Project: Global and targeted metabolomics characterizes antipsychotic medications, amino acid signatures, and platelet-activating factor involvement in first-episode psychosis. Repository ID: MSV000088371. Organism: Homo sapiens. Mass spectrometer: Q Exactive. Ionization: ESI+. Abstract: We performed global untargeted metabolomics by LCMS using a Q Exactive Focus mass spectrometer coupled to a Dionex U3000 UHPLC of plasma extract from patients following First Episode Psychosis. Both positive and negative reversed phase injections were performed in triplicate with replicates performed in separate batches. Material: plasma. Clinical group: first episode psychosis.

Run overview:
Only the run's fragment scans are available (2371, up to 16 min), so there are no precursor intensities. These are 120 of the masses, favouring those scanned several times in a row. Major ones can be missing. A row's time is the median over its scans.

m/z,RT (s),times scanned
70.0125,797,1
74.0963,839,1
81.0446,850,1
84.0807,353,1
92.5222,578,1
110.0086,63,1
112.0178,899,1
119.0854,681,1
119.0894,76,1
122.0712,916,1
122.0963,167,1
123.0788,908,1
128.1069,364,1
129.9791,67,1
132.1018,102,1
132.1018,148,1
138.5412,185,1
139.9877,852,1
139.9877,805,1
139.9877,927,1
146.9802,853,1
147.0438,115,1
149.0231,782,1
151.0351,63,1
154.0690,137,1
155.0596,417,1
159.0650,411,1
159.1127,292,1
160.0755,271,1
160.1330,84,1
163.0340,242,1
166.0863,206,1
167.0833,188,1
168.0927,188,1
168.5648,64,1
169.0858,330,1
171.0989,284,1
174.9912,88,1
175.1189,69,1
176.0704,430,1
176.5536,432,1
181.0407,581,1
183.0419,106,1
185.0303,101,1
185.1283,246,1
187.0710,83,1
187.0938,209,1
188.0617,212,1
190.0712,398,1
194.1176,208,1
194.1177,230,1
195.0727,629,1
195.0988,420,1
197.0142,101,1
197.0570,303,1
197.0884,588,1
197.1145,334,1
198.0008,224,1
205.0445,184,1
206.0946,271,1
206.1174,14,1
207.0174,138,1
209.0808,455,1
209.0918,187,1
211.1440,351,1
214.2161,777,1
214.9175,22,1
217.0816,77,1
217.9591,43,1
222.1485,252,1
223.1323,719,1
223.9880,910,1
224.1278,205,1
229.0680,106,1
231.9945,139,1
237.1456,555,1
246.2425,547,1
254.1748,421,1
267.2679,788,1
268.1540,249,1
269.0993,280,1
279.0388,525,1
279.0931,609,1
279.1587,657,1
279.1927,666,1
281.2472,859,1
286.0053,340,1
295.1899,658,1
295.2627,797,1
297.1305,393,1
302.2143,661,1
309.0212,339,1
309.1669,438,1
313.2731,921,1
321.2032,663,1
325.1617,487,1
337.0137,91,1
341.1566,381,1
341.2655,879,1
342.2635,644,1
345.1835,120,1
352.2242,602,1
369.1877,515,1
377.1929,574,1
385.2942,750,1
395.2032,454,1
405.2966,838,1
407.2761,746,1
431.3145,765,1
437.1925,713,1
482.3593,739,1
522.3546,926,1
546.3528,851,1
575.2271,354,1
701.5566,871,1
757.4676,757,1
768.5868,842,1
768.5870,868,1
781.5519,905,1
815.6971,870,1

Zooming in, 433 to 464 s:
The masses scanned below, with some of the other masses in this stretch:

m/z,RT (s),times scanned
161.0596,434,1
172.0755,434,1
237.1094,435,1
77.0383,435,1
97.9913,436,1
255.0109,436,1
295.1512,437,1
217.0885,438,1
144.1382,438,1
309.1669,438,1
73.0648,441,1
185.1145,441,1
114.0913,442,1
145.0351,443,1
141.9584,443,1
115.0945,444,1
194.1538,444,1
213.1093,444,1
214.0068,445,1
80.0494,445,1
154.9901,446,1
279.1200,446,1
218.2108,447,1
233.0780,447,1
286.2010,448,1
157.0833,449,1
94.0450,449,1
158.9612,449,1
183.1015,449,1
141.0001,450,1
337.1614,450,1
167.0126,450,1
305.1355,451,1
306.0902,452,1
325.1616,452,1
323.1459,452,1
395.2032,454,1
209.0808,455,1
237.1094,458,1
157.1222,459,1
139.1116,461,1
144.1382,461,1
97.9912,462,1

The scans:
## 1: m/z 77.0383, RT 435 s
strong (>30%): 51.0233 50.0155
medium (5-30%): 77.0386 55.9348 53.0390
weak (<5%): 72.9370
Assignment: Tentative composition C6H5+. Confidence 0.67.
Assigned peaks:
- 50.0155: C4H2+•
- 51.0233: C4H3+ (C2H2 lost)
- 77.0386: C6H5+ (precursor)

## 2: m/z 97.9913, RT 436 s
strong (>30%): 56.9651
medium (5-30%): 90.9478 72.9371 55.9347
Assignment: Likely inorganic or metal-containing ion. Confidence 0.80.

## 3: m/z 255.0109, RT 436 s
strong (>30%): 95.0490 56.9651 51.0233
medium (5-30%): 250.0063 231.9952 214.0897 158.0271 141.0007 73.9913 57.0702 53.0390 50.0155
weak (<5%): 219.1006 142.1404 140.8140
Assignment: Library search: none. Formula: undetermined. Small ions: 53.0390 C4H5+, 51.0233 C4H3+.

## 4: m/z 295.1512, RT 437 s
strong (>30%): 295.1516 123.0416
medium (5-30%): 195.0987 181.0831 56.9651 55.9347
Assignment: Tentative composition C14H24NaO5+. Confidence 0.89.
Assigned peaks:
- 123.0416: C5H8NaO2+
- 181.0831: C8H14NaO3+
- 195.0987: C9H16NaO3+
- 295.1516: C14H24NaO5+ (precursor)

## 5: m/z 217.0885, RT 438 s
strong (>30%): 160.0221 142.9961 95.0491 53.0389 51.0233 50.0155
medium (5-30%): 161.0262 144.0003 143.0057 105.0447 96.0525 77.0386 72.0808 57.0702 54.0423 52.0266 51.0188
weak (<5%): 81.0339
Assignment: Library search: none. Ranked ion formulas (unconfirmed): C10H17O3S+, score 0.17. Small ions: 95.0491 C6H7O+, 57.0702 C4H9+, 53.0389 C4H5+, 51.0233 C4H3+.

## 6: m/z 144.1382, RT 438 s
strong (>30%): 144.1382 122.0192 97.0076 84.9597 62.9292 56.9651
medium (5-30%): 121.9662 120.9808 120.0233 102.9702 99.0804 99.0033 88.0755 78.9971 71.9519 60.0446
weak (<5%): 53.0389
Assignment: Ion formula C8H18NO+; adduct and structure open. This scan alone may not settle the call. Much of the strong signal is not assigned to this ion.

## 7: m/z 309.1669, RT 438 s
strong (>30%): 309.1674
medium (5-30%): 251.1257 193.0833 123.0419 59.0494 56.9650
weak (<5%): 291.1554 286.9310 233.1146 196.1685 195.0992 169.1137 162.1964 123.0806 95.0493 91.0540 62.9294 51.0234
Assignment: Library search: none. Formula: undetermined. Small ions: 123.0806 C8H11O+, 95.0493 C6H7O+, 91.0540 C7H7+, 59.0494 C3H7O+, 51.0234 C4H3+.

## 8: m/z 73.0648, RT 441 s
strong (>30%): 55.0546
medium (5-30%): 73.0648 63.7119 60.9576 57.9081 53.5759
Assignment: Ion C4H9O+, likely [M+H]+ of C4H8O; structure open. Confidence 0.77. Likely class: Organooxygen compounds.
Candidates for C4H8O [M+H]+, with the chance of each:
- 2-methylpropanal, CC(C)C=O (35%)
- Butanone, CCC(C)=O (15%)
- Butanal, CCCC=O (9%)
- none of these (41%)
Assigned peaks:
- 55.0546: C4H7+ (H2O lost)
- 73.0648: C4H9O+ (precursor)

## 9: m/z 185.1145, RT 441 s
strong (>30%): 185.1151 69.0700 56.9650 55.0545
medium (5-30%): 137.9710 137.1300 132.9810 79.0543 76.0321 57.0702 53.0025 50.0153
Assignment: Tentative composition C8H18NaO3+. Confidence 0.76.
Assigned peaks:
- 55.0545: C4H7+
- 57.0702: C4H9+
- 69.0700: C5H9+
- 79.0543: C6H7+
- 185.1151: C8H18NaO3+ (precursor)

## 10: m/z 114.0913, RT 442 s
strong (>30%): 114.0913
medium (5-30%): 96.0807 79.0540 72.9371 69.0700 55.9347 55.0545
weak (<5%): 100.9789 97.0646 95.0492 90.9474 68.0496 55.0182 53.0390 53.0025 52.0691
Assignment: [M+H]+ of C6H11NO; best candidate, uncertain: Caprolactam, OC1=NCCCCC1. Confidence 0.58.
Candidates, with the chance of each:
- Caprolactam, OC1=NCCCCC1 as [M+H]+ (58%)
- Aminocaproic acid, NCCCCCC(=O)O as [M+H-H2O]+ (4%)
- none of these (38%)
Assigned peaks:
- 53.0025: C3HO+
- 53.0390: C4H5+ (C2H7NO lost)
- 55.0182: C3H3O+ (C3H9N lost)
- 55.0545: C4H7+ (C2H5NO lost)
- 68.0496: C4H6N+ (C2H6O lost)
- 69.0700: C5H9+ (CH3NO lost)
- 79.0540: C6H7+ (H2O + NH3 lost)
- 96.0807: C6H10N+ (H2O lost)
- 97.0646: C6H9O+ (NH3 lost)
- 114.0913: C6H12NO+ (precursor)

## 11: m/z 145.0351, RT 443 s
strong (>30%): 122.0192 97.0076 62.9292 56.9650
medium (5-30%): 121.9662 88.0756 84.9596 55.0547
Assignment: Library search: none. Formula: undetermined.

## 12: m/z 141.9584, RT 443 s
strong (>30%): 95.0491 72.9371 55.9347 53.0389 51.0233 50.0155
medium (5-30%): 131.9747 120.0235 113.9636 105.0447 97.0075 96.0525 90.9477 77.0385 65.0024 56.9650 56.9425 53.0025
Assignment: Likely iron adduct ion: FeC3H4NO2+. Confidence 0.97.

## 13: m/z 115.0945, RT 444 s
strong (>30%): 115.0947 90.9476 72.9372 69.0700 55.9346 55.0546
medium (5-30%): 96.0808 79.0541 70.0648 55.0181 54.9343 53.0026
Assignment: [M+H]+ of C6H11NO; best candidate, uncertain: Caprolactam, OC1=NCCCCC1. What was isolated is the M+1 isotope of that ion. Confidence 0.67.

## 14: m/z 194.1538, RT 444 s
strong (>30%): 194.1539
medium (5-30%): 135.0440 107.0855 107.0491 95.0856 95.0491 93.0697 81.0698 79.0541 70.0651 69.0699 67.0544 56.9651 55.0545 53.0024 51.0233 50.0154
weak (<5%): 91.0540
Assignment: Tentative composition C12H20NO+. Confidence 0.75.
Assigned peaks:
- 50.0154: C4H2+•
- 51.0233: C4H3+
- 53.0024: C3HO+
- 55.0545: C4H7+
- 67.0544: C5H7+
- 69.0699: C5H9+
- 70.0651: C4H8N+
- 79.0541: C6H7+
- 81.0698: C6H9+
- 91.0540: C7H7+
- 93.0697: C7H9+
- 95.0491: C6H7O+ (C6H13N lost)
- 95.0856: C7H11+ (C5H9NO lost)
- 107.0491: C7H7O+ (C5H13N lost)
- 107.0855: C8H11+ (C4H9NO lost)
- 194.1539: C12H20NO+ (precursor)

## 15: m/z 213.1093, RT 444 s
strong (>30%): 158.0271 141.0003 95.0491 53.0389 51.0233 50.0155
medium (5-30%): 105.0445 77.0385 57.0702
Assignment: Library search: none. Formula: undetermined. Small ions: 105.0445 C6H5N2+, 57.0702 C4H9+.

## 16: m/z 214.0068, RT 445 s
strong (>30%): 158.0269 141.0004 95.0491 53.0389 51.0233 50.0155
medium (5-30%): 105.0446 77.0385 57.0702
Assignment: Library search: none. Formula: undetermined.

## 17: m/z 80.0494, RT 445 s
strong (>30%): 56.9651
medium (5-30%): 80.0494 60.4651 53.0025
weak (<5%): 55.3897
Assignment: Tentative composition C5H6N+. This scan alone may not settle the call. Much of the strong signal is not assigned to this ion.

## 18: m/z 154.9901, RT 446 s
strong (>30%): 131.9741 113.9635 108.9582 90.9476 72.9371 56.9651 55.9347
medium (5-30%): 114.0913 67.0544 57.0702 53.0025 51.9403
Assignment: Likely inorganic or metal-containing ion. Confidence 0.80.

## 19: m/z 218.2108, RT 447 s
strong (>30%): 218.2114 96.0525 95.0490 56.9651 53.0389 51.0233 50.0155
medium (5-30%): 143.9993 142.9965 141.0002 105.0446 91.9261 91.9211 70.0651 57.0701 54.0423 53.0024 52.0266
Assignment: Tentative composition C12H28NO2+.

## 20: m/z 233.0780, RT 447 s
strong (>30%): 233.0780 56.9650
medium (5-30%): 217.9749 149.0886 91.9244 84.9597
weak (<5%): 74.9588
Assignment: Likely inorganic or metal-containing ion. This scan alone may not settle the call. Confidence 0.78.

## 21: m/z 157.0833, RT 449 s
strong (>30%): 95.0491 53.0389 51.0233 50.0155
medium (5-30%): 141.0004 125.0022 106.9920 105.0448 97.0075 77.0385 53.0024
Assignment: Tentative composition C6H14NaO3+. The call may need more than this one scan.

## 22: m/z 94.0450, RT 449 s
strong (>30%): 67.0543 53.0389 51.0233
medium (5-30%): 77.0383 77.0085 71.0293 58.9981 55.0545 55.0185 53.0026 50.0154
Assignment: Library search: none. Formula: undetermined.

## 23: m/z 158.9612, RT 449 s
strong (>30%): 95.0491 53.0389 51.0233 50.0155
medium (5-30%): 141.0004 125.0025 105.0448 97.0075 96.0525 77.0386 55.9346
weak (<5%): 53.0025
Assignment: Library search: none. Formula: undetermined.

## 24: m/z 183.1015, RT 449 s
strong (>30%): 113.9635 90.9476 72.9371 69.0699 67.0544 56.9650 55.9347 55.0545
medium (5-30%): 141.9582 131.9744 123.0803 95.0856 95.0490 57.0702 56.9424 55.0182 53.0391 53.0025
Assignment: Tentative composition C10H15O3+. Much of the strong signal is not assigned to this ion.

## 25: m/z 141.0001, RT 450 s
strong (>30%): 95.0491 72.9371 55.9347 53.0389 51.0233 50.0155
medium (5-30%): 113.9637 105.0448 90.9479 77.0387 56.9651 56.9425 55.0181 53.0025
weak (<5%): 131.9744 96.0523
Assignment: Ion formula C6H5O2S+; adduct and structure open. Confidence 1.00. Likely class: Benzene and substituted derivatives.
Assigned peaks:
- 50.0155: C4H2+•
- 51.0233: C4H3+ (C2H2O2S lost)
- 53.0025: C3HO+ (C3H4OS lost)
- 53.0389: C4H5+ (C2O2S lost)
- 55.0181: C3H3O+ (C3H2OS lost)
- 77.0387: C6H5+ (O2S lost)

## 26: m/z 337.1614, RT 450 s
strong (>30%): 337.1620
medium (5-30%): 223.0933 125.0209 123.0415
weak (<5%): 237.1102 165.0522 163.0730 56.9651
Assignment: Ion C16H26NaO6+, likely [M+Na]+ of C16H26O6; structure open. Confidence 0.98.
Assigned peaks:
- 123.0415: C5H8NaO2+
- 125.0209: C4H6NaO3+
- 163.0730: C8H12NaO2+
- 165.0522: C7H10NaO3+
- 223.0933: C10H16NaO4+
- 237.1102: C11H18NaO4+
- 337.1620: C16H26NaO6+ (precursor)

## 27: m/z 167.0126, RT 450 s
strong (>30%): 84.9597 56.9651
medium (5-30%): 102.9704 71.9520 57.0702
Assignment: Likely inorganic or metal-containing ion. Confidence 0.80.

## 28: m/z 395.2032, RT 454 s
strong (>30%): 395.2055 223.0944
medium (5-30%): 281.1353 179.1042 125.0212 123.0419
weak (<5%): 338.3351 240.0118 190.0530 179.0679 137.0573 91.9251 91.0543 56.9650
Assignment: Ion C19H32NaO7+, likely [M+Na]+ of C19H32O7; structure open. Confidence 0.91.
Candidates for C19H32O7 [M+Na]+, with the chance of each:
- Myriaporone 3, CC=CC(C)C1OC1(C)C(O)C(CO)C(=O)C1COC(O)(CC)CC1O (19%)
- CC=CC(C)C1OC1(C)C(O)C(CO)C(=O)C(CO)C(O)CC(=O)CC (4%)
- none of these (77%)
Assigned peaks:
- 91.0543: C7H7+
- 123.0419: C5H8NaO2+
- 125.0212: C4H6NaO3+
- 137.0573: C6H10NaO2+
- 179.0679: C8H12NaO3+
- 179.1042: C9H16NaO2+
- 223.0944: C10H16NaO4+
- 281.1353: C13H22NaO5+
- 395.2055: C19H32NaO7+ (precursor)

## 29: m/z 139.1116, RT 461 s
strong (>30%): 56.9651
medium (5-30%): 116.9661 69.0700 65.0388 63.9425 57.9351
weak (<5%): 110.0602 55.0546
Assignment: Ion formula C9H15O+; adduct and structure open. This ion alone may not settle the call. Much of the strong signal is not assigned to this ion.

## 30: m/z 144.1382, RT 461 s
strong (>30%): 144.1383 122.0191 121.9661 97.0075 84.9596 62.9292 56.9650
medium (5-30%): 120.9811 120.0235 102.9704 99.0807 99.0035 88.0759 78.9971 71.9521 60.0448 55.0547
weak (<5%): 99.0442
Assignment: Ion C8H18NO+, likely [M+H]+ of C8H17NO; structure open. Much of the strong signal is not assigned to this ion.

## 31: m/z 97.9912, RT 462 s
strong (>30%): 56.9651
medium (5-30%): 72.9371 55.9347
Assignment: Likely inorganic or metal-containing ion. Confidence 0.80.

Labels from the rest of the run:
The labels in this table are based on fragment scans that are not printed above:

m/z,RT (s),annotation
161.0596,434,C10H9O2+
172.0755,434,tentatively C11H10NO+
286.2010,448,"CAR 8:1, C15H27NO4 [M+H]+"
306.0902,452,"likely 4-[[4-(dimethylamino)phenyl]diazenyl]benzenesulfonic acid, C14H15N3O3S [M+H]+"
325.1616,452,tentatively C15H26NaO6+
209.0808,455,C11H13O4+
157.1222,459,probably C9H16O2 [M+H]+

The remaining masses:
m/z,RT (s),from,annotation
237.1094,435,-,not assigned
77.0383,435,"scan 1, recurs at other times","tentatively C6H5+ (perhaps background, or a peak's tail)"
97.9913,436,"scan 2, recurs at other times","probably an inorganic or metal-containing ion (perhaps background, or a peak's tail)"
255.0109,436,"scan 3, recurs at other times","not assigned (perhaps background, or a peak's tail)"
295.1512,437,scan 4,tentatively C14H24NaO5+
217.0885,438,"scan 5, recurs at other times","not assigned (perhaps background, or a peak's tail)"
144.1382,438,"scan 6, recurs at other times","probably C8H18NO+ (the spectrum may be mixed) (perhaps background, or a peak's tail)"
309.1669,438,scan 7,not assigned
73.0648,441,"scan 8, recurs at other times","probably C4H8O [M+H]+ (perhaps background, or a peak's tail)"
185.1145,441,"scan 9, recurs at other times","tentatively C8H18NaO3+ (perhaps background, or a peak's tail)"
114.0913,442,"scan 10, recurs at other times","tentatively Caprolactam, C6H11NO [M+H]+, usually a lab contaminant (perhaps background, or a peak's tail)"
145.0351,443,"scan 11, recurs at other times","not assigned (perhaps background, or a peak's tail)"
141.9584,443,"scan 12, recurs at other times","probably an iron adduct ion (perhaps background, or a peak's tail)"
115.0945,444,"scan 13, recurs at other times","perhaps an isotope peak of C6H12NO+ (perhaps background, or a peak's tail)"
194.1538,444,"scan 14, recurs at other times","tentatively C12H20NO+ (perhaps background, or a peak's tail)"
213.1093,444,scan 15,not assigned
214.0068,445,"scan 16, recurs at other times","not assigned (perhaps background, or a peak's tail)"
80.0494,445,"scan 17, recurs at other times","tentatively C5H6N+ (the spectrum may be mixed) (perhaps background, or a peak's tail)"
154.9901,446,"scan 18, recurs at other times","probably an inorganic or metal-containing ion (perhaps background, or a peak's tail)"
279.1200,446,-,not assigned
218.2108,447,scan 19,tentatively C12H28NO2+
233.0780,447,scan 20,probably an inorganic or metal-containing ion
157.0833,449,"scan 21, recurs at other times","tentatively C6H14NaO3+ (perhaps background, or a peak's tail)"
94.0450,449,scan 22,not assigned
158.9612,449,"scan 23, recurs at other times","not assigned (perhaps background, or a peak's tail)"
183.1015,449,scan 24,tentatively C10H15O3+ (the spectrum may be mixed)
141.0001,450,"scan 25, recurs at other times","C6H5O2S+ (perhaps background, or a peak's tail)"
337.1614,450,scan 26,probably C16H26O6 [M+Na]+
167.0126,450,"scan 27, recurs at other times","probably an inorganic or metal-containing ion (perhaps background, or a peak's tail)"
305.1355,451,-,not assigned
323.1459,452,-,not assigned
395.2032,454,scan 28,probably C19H32O7 [M+Na]+
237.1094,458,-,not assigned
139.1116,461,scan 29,probably C9H15O+ (the spectrum may be mixed)
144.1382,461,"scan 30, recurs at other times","probably C8H17NO [M+H]+ (the spectrum may be mixed) (perhaps background, or a peak's tail)"
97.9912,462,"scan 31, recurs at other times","probably an inorganic or metal-containing ion (perhaps background, or a peak's tail)"